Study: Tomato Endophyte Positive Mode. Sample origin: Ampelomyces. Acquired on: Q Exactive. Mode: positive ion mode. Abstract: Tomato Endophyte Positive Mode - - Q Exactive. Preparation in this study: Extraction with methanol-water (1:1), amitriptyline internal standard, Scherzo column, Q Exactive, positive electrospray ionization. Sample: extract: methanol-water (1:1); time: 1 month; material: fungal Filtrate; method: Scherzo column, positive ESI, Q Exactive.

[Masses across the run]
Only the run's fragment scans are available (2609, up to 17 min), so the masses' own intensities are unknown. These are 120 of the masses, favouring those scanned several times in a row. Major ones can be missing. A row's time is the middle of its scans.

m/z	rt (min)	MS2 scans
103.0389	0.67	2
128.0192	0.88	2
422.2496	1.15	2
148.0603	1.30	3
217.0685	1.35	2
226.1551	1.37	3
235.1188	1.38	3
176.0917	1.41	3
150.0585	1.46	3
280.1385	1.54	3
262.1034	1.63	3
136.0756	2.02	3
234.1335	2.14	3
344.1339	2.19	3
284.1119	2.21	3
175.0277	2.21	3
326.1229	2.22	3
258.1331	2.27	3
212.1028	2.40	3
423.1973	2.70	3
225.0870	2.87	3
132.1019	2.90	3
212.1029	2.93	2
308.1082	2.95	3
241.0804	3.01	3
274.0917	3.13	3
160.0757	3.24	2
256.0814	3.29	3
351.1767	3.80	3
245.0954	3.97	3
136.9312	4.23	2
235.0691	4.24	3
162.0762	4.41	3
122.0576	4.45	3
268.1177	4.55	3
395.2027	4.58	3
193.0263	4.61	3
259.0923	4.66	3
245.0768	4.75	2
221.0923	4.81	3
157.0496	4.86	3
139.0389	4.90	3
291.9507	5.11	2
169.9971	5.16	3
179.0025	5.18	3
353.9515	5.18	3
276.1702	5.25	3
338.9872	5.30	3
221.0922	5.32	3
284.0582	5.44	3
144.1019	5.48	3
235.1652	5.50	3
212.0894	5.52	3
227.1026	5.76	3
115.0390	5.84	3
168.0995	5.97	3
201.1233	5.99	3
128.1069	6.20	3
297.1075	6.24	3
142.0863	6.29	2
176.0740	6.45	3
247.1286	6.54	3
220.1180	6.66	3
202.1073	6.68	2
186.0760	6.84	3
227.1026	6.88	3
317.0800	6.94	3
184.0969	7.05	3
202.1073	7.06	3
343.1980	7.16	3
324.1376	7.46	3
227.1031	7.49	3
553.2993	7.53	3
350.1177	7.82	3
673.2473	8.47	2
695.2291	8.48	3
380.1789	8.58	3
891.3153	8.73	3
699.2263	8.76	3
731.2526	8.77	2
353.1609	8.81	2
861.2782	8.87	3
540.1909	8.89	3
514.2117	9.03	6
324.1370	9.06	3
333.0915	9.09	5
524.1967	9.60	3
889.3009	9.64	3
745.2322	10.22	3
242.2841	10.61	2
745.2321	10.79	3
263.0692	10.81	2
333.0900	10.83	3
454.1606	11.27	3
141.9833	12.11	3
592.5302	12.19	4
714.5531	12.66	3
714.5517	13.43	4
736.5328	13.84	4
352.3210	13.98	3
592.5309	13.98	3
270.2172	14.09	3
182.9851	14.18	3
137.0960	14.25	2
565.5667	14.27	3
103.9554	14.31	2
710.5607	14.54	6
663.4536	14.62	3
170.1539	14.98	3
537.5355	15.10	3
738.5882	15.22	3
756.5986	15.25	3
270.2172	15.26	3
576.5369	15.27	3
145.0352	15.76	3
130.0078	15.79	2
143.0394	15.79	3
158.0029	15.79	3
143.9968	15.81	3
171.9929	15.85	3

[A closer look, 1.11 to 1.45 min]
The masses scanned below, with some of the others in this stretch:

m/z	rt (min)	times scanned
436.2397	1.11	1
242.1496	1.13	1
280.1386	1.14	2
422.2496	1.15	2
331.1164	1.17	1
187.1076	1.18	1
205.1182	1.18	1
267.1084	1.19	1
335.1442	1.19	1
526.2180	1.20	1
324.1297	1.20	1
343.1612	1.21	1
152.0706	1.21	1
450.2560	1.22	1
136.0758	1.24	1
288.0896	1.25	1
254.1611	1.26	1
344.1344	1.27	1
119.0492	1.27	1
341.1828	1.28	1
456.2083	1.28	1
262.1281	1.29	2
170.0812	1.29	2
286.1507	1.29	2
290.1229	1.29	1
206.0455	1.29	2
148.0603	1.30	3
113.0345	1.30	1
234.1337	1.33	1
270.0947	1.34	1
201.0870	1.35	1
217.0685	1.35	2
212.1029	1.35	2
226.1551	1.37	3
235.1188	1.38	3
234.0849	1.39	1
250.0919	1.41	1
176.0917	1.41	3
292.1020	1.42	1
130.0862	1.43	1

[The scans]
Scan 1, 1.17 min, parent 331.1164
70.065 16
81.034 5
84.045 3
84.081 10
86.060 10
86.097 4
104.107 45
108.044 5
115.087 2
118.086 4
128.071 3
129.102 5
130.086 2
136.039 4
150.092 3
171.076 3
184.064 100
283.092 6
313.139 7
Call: Low-mass fragments fit 108.044 C6H6NO+, 104.107 C5H14NO+, 86.060 C4H8NO+, 84.081 C5H10N+, 70.065 C4H8N+.

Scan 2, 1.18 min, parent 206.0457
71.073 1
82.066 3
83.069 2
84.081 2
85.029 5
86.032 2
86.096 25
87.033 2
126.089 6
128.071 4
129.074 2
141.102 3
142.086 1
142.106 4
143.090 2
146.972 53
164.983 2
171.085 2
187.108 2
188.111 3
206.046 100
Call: Likely choline sulfate, C[N+](C)(C)CCOS(=O)(=O)[O-] (C5H13NO4S, [M+Na]+). Confidence 0.77. Class: Organic sulfuric acids and derivatives.
Structure candidates for C5H13NO4S [M+Na]+, most likely first: choline sulfate, C[N+](C)(C)CCOS(=O)(=O)[O-] 0.77; none of these 0.23

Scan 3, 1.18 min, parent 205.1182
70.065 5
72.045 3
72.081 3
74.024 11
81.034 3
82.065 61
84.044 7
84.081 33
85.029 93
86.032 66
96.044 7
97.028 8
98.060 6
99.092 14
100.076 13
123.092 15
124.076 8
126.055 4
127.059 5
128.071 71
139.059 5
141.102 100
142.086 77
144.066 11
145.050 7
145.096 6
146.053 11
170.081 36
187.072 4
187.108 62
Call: The ion is C8H17N2O4+. Confidence 1.00. Class: Carboxylic acids and derivatives. Possibly formed in the source.

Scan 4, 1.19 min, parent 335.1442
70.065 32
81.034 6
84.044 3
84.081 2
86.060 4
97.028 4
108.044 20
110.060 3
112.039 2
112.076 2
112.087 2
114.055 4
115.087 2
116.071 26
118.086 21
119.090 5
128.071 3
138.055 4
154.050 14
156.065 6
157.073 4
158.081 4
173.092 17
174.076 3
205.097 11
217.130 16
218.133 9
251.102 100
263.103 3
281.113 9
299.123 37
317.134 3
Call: Likely formula C13H22N2O8 ([M+H]+, ion C13H23N2O8+). Confidence 0.81.
Structure candidates for C13H22N2O8 [M+H]+, most likely first: O=C(CNCC(=O)N1CCCC1C(=O)O)C(O)C(O)C(O)CO (in silico) 0.17; none of these 0.83

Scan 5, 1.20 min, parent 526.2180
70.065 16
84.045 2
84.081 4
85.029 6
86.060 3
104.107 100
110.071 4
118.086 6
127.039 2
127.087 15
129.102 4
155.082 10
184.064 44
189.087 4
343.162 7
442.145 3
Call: Tentative formulas, best first: C27H32N3O8+, score 0.31. Low-mass fragments fit 155.082 C7H11N2O2+, 127.087 C6H11N2O+, 104.107 C5H14NO+, 85.029 C4H5O2+, 70.065 C4H8N+.

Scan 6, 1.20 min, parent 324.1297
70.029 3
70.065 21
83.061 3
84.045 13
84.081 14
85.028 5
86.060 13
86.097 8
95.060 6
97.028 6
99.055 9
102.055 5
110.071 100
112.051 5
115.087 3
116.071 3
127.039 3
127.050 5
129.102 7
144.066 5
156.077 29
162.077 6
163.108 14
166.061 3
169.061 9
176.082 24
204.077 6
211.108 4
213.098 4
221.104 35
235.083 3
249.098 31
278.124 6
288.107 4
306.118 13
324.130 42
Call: The ion is C13H18N5O5+. Confidence 0.94.

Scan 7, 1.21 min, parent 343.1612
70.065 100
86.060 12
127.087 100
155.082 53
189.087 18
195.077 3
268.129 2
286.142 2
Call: Likely formula C14H22N4O6 ([M+H]+, ion C14H23N4O6+). Confidence 1.00. Class: Carboxylic acids and derivatives.
Structure candidates for C14H22N4O6 [M+H]+, most likely first: NCC(=O)N1CCCC1C(=O)N1CC(O)CC1C(=O)NCC(=O)O (in silico) 0.20; none of these 0.80

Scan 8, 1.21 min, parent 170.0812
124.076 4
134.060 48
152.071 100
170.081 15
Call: [M+H]+ of C8H11NO3; probably pyridoxine, Cc1ncc(CO)c(CO)c1O or a near isomer. Confidence 0.85. Class: Pyridines and derivatives.
Structure candidates for C8H11NO3 [M+H]+, most likely first: pyridoxine, Cc1ncc(CO)c(CO)c1O 0.45; none of these 0.55

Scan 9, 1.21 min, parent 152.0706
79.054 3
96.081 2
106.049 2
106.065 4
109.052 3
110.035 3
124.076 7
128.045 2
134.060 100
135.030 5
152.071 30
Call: Appears at about the same time as scan 8, and the two masses fit one molecule, C8H11NO3, as [M+H]+ there and [M+H-H2O]+ here. The ion is then C8H10NO2+.

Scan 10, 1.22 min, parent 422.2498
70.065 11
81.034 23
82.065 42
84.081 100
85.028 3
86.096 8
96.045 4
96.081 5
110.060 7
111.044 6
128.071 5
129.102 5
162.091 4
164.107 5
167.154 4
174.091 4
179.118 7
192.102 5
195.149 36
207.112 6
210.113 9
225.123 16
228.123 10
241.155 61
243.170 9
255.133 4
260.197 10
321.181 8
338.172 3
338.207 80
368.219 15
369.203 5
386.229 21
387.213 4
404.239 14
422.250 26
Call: Likely formula C18H35N3O8 ([M+H]+, ion C18H36N3O8+). Confidence 0.77. Class: Carboxylic acids and derivatives.

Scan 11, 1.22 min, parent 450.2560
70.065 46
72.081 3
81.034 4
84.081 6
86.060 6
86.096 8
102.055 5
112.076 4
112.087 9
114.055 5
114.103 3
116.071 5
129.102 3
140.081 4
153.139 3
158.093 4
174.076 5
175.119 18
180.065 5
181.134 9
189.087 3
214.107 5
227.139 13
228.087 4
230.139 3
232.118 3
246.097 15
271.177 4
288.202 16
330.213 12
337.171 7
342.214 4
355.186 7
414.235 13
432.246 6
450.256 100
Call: Likely formula C18H35N5O8 ([M+H]+, ion C18H36N5O8+). Confidence 0.88. Class: Carboxylic acids and derivatives.

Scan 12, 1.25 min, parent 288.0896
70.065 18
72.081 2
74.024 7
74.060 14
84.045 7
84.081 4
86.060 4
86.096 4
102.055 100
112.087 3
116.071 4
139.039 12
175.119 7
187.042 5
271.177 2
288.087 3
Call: Tentative formulas, best first: C12H18NO5S+, score 0.29. Low-mass fragments fit 139.039 C7H7O3+, 102.055 C4H8NO2+, 74.060 C3H8NO+, 74.024 C2H4NO2+, 70.065 C4H8N+.

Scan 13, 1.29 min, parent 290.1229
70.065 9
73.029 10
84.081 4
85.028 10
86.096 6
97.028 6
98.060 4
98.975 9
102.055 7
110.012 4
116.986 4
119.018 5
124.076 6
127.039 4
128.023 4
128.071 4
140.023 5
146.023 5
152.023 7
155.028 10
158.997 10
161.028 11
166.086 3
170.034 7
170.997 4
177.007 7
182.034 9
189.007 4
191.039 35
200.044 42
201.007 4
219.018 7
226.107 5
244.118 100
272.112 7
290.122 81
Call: Tentative composition C12H20NO7+. Confidence 0.70.

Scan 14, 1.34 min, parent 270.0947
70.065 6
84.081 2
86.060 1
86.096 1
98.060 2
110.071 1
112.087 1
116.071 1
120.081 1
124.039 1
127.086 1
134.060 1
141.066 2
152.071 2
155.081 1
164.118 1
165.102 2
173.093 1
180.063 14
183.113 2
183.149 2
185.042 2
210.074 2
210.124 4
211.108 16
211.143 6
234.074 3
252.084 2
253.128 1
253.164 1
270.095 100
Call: Tentative composition C10H17NNaO6+. Confidence 0.80.

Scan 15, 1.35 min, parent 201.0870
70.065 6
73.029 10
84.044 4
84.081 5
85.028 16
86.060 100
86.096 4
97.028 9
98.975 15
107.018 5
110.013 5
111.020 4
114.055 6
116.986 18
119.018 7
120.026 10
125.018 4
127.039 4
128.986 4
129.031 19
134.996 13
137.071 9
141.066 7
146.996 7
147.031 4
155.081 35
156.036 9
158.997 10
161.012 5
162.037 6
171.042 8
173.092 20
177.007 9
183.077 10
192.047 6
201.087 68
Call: Likely formula C8H12N2O4 ([M+H]+, ion C8H13N2O4+). Confidence 0.76. Class: Carboxylic acids and derivatives.
Structure candidates for C8H12N2O4 [M+H]+, most likely first: O=C1C(CO)N=C(O)C2CC(O)CN12 0.15; none of these 0.85

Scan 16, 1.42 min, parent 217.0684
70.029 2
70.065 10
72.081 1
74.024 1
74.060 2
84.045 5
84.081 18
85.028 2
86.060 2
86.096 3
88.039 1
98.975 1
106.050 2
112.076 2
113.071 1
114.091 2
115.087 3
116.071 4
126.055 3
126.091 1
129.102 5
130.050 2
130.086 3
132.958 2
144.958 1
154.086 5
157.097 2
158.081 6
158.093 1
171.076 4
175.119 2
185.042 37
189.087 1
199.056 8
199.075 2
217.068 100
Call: Losses from the precursor: CH4O to 185.042. Low-mass fragments fit 126.055 C6H8NO2+, 86.060 C4H8NO+, 84.045 C4H6NO+, 70.065 C4H8N+, 70.029 C3H4NO+.

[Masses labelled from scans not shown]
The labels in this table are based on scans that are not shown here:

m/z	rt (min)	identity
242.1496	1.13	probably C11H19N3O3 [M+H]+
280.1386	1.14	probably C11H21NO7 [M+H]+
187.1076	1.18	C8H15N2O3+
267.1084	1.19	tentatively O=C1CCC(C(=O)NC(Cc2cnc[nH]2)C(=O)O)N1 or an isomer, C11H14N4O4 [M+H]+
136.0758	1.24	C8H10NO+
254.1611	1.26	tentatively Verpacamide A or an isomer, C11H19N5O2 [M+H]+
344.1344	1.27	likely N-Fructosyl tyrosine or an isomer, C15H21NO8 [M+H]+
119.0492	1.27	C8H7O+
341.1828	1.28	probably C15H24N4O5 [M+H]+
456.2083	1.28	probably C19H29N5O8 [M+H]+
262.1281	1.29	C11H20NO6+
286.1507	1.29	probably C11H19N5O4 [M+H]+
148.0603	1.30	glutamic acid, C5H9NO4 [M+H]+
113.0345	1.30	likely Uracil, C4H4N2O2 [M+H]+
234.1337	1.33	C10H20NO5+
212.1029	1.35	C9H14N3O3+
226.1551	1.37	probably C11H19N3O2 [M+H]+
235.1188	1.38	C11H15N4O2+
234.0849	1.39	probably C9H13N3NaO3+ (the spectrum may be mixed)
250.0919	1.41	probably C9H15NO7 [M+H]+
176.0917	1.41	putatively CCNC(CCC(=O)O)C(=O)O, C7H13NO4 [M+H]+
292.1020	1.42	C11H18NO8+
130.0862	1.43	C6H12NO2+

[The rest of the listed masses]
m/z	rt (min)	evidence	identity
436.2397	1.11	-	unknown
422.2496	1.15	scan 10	probably C18H35N3O8 [M+H]+
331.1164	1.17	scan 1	unknown
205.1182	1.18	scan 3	C8H17N2O4+
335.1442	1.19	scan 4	probably C13H22N2O8 [M+H]+
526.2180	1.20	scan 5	unknown
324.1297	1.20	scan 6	C13H18N5O5+
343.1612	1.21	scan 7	probably C14H22N4O6 [M+H]+
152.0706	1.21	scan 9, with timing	probably [M+H-H2O]+ of the molecule that gives 170.0812 (likely pyridoxine or an isomer)
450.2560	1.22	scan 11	probably C18H35N5O8 [M+H]+
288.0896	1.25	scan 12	unknown
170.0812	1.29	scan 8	likely pyridoxine or an isomer, C8H11NO3 [M+H]+
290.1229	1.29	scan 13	tentatively C12H20NO7+
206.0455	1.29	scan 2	likely choline sulfate, C5H13NO4S [M+Na]+
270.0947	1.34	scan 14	tentatively C10H17NNaO6+
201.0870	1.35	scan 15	probably C8H12N2O4 [M+H]+
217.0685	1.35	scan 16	unknown

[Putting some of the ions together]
- At 1.29 min, 2 masses probably come from one molecule, likely pyridoxine or an isomer (C8H11NO3): 170.0812 [M+H]+ and 152.0706 [M+H-H2O]+.